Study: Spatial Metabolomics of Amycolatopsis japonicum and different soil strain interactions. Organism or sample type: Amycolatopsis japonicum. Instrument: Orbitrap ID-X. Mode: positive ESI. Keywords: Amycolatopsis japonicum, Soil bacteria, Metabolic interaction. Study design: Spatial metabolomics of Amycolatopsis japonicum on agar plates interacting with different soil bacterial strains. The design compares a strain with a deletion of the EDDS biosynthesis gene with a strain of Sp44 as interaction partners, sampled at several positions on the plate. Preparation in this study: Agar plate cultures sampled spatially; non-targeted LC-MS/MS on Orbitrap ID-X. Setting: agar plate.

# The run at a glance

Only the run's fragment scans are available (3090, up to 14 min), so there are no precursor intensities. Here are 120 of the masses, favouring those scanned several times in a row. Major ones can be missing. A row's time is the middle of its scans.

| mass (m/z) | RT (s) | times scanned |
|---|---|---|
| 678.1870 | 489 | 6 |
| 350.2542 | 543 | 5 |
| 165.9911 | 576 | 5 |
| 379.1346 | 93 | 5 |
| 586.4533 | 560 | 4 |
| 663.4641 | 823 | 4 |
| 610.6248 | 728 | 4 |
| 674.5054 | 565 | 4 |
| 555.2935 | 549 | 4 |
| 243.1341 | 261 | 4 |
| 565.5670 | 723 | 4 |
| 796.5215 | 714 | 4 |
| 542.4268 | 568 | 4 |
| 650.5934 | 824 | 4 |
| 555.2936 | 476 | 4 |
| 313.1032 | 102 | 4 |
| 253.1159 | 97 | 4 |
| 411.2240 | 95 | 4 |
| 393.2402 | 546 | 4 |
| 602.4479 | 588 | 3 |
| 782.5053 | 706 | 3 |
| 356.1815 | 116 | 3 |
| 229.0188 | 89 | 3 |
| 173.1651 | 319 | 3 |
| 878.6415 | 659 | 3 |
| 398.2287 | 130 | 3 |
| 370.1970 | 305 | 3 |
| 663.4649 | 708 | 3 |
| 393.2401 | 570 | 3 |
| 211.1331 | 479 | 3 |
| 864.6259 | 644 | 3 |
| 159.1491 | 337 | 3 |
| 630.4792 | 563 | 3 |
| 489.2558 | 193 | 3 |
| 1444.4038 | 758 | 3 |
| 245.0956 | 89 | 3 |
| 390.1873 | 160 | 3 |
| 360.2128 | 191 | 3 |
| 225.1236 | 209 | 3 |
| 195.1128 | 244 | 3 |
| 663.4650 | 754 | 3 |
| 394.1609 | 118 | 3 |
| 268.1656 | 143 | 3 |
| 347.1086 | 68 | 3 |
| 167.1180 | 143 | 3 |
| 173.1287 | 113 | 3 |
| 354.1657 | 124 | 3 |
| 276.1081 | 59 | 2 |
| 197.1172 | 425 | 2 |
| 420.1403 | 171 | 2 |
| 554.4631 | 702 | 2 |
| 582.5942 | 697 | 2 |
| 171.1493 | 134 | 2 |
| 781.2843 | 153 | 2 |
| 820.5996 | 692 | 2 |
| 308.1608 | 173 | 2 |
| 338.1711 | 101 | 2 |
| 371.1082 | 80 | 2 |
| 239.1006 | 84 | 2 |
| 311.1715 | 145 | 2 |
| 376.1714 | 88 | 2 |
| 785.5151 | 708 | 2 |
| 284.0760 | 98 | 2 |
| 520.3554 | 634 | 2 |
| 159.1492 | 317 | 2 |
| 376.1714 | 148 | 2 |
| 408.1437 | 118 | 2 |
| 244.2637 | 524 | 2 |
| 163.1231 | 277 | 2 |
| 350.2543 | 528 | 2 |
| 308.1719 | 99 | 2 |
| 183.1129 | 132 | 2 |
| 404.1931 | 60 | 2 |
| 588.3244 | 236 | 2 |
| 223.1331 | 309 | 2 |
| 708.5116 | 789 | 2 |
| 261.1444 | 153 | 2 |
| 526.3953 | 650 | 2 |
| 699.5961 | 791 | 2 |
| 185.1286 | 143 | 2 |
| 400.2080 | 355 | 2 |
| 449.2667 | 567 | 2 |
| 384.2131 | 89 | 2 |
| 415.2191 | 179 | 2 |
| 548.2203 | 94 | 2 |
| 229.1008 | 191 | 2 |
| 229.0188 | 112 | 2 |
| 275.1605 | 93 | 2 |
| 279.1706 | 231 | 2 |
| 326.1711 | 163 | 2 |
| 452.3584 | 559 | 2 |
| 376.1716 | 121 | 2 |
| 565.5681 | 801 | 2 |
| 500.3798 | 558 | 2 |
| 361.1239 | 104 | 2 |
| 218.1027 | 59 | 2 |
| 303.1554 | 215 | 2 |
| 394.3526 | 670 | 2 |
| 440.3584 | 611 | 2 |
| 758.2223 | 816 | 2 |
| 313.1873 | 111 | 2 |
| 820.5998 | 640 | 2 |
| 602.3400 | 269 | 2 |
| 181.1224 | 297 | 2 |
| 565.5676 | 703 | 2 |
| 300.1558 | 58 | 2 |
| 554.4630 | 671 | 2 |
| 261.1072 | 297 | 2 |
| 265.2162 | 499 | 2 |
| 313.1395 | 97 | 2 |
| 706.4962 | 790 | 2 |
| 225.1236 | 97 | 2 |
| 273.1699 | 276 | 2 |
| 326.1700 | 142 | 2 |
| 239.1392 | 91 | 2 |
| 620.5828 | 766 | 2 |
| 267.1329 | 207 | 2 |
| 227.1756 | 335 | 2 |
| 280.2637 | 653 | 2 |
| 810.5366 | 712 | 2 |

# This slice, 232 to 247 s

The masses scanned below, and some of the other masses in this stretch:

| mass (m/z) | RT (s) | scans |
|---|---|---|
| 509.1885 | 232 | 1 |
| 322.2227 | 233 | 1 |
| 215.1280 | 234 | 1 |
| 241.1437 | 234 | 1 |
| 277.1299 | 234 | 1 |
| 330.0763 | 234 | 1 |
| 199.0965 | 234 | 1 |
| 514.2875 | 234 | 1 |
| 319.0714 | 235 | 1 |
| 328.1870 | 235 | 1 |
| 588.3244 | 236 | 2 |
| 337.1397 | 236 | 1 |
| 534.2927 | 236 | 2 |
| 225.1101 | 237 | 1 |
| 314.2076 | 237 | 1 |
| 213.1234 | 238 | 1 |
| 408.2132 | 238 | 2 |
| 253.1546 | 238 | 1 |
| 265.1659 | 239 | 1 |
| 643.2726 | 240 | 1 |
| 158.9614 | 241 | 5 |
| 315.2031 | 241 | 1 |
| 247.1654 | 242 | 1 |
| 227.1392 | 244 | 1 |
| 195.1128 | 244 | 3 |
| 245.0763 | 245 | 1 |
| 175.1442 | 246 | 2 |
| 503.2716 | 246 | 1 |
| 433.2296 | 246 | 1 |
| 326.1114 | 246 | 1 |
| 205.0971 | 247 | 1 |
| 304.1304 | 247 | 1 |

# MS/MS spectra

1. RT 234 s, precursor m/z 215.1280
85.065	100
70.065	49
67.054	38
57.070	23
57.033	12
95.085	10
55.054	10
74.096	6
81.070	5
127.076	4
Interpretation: Low-mass fragments fit 95.085 C7H11+, 85.065 C5H9O+, 74.096 C4H12N+, 70.065 C4H8N+, 67.054 C5H7+, 57.070 C4H9+, 57.033 C3H5O+, 55.054 C4H7+. Often a marker: 70.065 (proline immonium); isomers are possible.

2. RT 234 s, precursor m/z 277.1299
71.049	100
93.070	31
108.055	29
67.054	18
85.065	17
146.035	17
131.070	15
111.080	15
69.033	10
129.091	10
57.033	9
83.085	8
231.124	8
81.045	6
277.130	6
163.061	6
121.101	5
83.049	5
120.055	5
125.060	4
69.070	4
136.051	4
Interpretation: Likely formula C13H16N4O3 ([M+H]+, ion C13H17N4O3+). This scan alone may not settle the call.
Peak assignments: 277.130 C13H17N4O3+ (precursor); 231.124 C12H15N4O+; 163.061 C7H7N4O+; 146.035 C7H4N3O+; 136.051 C6H6N3O+; 131.070 C6H11O3+; 129.091 C7H13O2+; 125.060 C7H9O2+; 121.101 C9H13+; 120.055 C6H6N3+; 111.080 C7H11O+; 108.055 C5H6N3+; 93.070 C7H9+; 85.065 C5H9O+; 83.085 C6H11+; 83.049 C5H7O+; 81.045 C4H5N2+; 71.049 C4H7O+; 69.070 C5H9+; 69.033 C4H5O+; 67.054 C5H7+; 57.033 C3H5O+

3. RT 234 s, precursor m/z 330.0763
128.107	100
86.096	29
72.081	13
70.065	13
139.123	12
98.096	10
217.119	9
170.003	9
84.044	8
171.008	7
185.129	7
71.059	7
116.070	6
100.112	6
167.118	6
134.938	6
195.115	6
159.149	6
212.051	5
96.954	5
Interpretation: Low-mass fragments fit 167.118 C9H15N2O+, 139.123 C8H15N2+, 128.107 C7H14NO+, 116.070 C5H10NO2+, 100.112 C6H14N+, 98.096 C6H12N+, 86.096 C5H12N+, 84.044 C4H6NO+, 72.081 C4H10N+, 70.065 C4H8N+. Often a marker: 86.096 (leucine or isoleucine immonium); isomers are possible.

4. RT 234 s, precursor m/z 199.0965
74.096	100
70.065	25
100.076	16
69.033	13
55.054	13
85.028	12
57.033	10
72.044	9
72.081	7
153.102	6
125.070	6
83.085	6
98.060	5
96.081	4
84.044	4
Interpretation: Low-mass fragments fit 153.102 C8H13N2O+, 125.070 C6H9N2O+, 85.028 C4H5O2+, 83.085 C6H11+, 70.065 C4H8N+, 69.033 C4H5O+, 57.033 C3H5O+, 55.054 C4H7+. Often a marker: 70.065 (proline immonium); isomers are possible.

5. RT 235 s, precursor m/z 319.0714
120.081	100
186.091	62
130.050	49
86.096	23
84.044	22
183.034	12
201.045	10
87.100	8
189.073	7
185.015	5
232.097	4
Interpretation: Low-mass fragments fit 130.050 C5H8NO3+, 86.096 C5H12N+, 84.044 C4H6NO+. Often a marker: 86.096 (leucine or isoleucine immonium), 84.044 (glutamate or glutamine fragment); isomers are possible.

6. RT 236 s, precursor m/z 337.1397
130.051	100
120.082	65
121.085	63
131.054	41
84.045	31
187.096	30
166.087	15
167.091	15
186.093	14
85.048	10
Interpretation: Best ion formula, uncertain: C16H21N2O6+. This ion alone may not settle the call.
Peak assignments: 187.096 C9H15O4+; 167.091 C6H15O5+; 130.051 C5H8NO3+; 121.085 C5H13O3+; 120.082 C8H10N+; 84.045 C4H6NO+

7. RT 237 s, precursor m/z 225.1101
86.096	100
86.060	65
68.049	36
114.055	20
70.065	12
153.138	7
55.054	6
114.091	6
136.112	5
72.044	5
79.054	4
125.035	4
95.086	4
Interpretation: Low-mass fragments fit 114.091 C6H12NO+, 86.096 C5H12N+, 86.060 C4H8NO+, 70.065 C4H8N+, 68.049 C4H6N+, 55.054 C4H7+. Often a marker: 86.096 (leucine or isoleucine immonium); isomers are possible.

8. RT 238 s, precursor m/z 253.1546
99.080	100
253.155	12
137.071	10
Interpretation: Likely formula C13H20N2O3 ([M+H]+, ion C13H21N2O3+).
Peak assignments: 253.155 C13H21N2O3+ (precursor); 137.071 C7H9N2O+; 99.080 C6H11O+

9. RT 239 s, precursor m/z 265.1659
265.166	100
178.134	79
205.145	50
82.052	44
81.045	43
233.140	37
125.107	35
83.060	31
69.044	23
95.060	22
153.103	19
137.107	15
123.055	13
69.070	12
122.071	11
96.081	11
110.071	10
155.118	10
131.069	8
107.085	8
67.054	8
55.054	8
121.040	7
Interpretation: Neutral losses: CH4O to 233.140, C2H4O2 to 205.145. Candidate ion formulas, none certain: C13H21N4O2+ 0.53. Under C13H21N4O2+: assigned ions: 233.140 C12H17N4O+, 205.145 C11H17N4+, 178.134 C10H16N3+, 155.118 C8H15N2O+, 153.103 C8H13N2O+, 137.107 C8H13N2+, 125.107 C7H13N2+, 123.055 C6H7N2O+, 122.071 C6H8N3+, 121.040 C6H5N2O+, 110.071 C5H8N3+, 107.085 C8H11+, 96.081 C6H10N+, 95.060 C5H7N2+, 83.060 C4H7N2+, 81.045 C4H5N2+, 69.070 C5H9+, 69.044 C3H5N2+, 67.054 C5H7+, 55.054 C4H7+.

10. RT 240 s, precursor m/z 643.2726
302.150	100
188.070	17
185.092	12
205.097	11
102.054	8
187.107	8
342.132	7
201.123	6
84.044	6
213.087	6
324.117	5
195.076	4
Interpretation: Ion formula C30H39N6O10+; adduct and structure open. Likely class: Polypeptides.
Peak assignments: 302.150 C16H20N3O3+; 213.087 C9H13N2O4+; 205.097 C11H13N2O2+; 201.123 C9H17N2O3+; 195.076 C9H11N2O3+; 188.070 C11H10NO2+; 187.107 C8H15N2O3+; 185.092 C8H13N2O3+; 102.054 C4H8NO2+; 84.044 C4H6NO+

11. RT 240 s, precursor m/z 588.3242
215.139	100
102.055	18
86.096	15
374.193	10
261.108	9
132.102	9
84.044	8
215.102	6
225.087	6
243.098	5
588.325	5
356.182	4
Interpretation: Likely formula C26H45N5O10 ([M+H]+, ion C26H46N5O10+). Likely class: Polypeptides.
Peak assignments: 588.325 C26H46N5O10+ (precursor); 356.182 C16H26N3O6+; 261.108 C10H17N2O6+; 243.098 C10H15N2O5+; 225.087 C10H13N2O4+; 215.139 C10H19N2O3+; 215.102 C9H15N2O4+; 132.102 C6H14NO2+; 102.055 C4H8NO2+; 86.096 C5H12N+; 84.044 C4H6NO+

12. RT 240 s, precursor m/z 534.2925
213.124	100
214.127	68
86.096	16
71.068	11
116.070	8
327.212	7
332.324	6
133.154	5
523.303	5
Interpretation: Likely formula C26H39N5O7 ([M+H]+, ion C26H40N5O7+). This scan alone may not settle the call.
Peak assignments: 327.212 C13H31N2O7+; 213.124 C10H17N2O3+; 116.070 C5H10NO2+; 86.096 C5H12N+

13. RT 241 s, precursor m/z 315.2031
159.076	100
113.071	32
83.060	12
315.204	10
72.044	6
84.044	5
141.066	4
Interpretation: Ion formula C14H27N4O4+; adduct and structure open. Likely class: Carboxylic acids and derivatives.
Peak assignments: 315.204 C14H27N4O4+ (precursor); 159.076 C6H11N2O3+; 141.066 C6H9N2O2+; 113.071 C5H9N2O+; 84.044 C4H6NO+; 83.060 C4H7N2+; 72.044 C3H6NO+

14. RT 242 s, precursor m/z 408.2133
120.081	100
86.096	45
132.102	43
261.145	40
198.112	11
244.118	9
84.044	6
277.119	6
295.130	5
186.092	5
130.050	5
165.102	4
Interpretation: Likely formula C20H29N3O6 ([M+H]+, ion C20H30N3O6+). Likely class: Carboxylic acids and derivatives.
Candidates for C20H29N3O6 [M+H]+, with the chance of each: CC(C)CC(NC(=O)CCC(NC(=O)C(N)Cc1ccccc1)C(=O)O)C(=O)O (in silico), p=0.16; none of these, p=0.84
Peak assignments: 295.130 C14H19N2O5+; 277.119 C14H17N2O4+; 261.145 C11H21N2O5+; 244.118 C11H18NO5+; 198.112 C10H16NO3+; 186.092 C12H12NO+; 165.102 C9H13N2O+; 132.102 C6H14NO2+; 130.050 C5H8NO3+; 120.081 C8H10N+; 86.096 C5H12N+; 84.044 C4H6NO+

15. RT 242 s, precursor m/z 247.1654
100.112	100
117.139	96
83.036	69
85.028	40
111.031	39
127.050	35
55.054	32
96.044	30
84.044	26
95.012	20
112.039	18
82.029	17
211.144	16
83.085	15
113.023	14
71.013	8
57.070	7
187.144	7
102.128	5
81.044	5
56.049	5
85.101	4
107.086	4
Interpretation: Likely formula C11H22N2O4 ([M+H]+, ion C11H23N2O4+).
Peak assignments: 211.144 C11H19N2O2+; 187.144 C9H19N2O2+; 127.050 C5H7N2O2+; 117.139 C6H17N2+; 113.023 C5H5O3+; 112.039 C5H6NO2+; 111.031 C5H5NO2+•; 102.128 C6H16N+; 100.112 C6H14N+; 96.044 C5H6NO+; 95.012 C5H3O2+; 85.101 C6H13+; 85.028 C4H5O2+; 84.044 C4H6NO+; 83.085 C6H11+; 82.029 C4H4NO+; 81.044 C4H5N2+; 71.013 C3H3O2+; 57.070 C4H9+; 56.049 C3H6N+; 55.054 C4H7+

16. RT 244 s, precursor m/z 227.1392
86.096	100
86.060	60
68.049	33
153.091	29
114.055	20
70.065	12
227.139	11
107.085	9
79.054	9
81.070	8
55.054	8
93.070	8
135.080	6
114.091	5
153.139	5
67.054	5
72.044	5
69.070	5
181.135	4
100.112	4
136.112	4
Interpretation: Likely formula C11H18N2O3 ([M+H]+, ion C11H19N2O3+). Likely class: Carboxylic acids and derivatives.
Candidates for C11H18N2O3 [M+H]+, with the chance of each: CC(C)CC1NC(=O)C2C(O)CCN2C1=O, p=0.11; none of these, p=0.89
Peak assignments: 227.139 C11H19N2O3+ (precursor); 153.139 C9H17N2+; 153.091 C9H13O2+; 136.112 C9H14N+; 135.080 C9H11O+; 114.091 C6H12NO+; 114.055 C5H8NO2+; 107.085 C8H11+; 100.112 C6H14N+; 93.070 C7H9+; 86.096 C5H12N+; 86.060 C4H8NO+; 81.070 C6H9+; 79.054 C6H7+; 72.044 C3H6NO+; 70.065 C4H8N+; 69.070 C5H9+; 68.049 C4H6N+; 67.054 C5H7+; 55.054 C4H7+

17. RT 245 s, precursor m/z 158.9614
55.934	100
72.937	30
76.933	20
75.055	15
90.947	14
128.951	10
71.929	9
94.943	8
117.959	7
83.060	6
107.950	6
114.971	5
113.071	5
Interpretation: Likely salt cluster ion.

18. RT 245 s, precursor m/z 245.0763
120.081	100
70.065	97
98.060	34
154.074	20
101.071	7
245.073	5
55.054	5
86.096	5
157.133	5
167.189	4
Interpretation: Best ion formula, uncertain: C9H13N2O6+. Possibly formed in the source.
Peak assignments: 154.074 C7H10N2O2+•; 120.081 C8H10N+; 101.071 C4H9N2O+; 98.060 C5H8NO+; 70.065 C4H8N+; 55.054 C4H7+

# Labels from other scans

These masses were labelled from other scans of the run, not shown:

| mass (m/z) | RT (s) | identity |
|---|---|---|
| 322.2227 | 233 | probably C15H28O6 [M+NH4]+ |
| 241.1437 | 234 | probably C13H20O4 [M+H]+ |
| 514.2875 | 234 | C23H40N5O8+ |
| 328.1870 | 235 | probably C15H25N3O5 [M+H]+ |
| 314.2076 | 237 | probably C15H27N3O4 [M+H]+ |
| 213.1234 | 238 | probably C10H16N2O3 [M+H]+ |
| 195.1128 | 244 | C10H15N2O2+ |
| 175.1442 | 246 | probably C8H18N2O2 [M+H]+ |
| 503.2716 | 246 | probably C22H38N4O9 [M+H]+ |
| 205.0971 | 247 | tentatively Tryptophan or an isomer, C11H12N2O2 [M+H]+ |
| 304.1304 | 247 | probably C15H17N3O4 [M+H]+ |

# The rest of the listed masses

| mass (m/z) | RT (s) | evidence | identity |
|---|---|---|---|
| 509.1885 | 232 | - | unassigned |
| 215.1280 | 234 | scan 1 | unassigned |
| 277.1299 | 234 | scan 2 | probably C13H16N4O3 [M+H]+ |
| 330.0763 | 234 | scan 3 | unassigned |
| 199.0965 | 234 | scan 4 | unassigned |
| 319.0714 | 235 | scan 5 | unassigned |
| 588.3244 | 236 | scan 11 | probably C26H45N5O10 [M+H]+ |
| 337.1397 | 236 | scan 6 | tentatively C16H21N2O6+ |
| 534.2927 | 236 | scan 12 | probably C26H39N5O7 [M+H]+ |
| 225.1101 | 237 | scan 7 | unassigned |
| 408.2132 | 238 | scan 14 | probably C20H29N3O6 [M+H]+ |
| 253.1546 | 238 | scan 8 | probably C13H20N2O3 [M+H]+ |
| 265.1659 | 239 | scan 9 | unassigned |
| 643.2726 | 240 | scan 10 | C30H39N6O10+ |
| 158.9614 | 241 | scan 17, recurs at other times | probably a salt cluster ion (perhaps background, or a peak's tail) |
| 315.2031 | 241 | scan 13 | C14H27N4O4+ |
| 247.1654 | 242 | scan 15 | probably C11H22N2O4 [M+H]+ |
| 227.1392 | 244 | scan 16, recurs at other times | probably C11H18N2O3 [M+H]+ (perhaps background, or a peak's tail) |
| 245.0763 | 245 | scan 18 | tentatively C9H13N2O6+ |
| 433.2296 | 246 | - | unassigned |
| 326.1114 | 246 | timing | probably [M+Na]+ of the molecule that gives 304.1304 (C15H17N3O4) |

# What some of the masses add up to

- At 247 s, 2 masses probably come from one molecule, C15H17N3O4: 304.1304 [M+H]+ and 326.1114 [M+Na]+.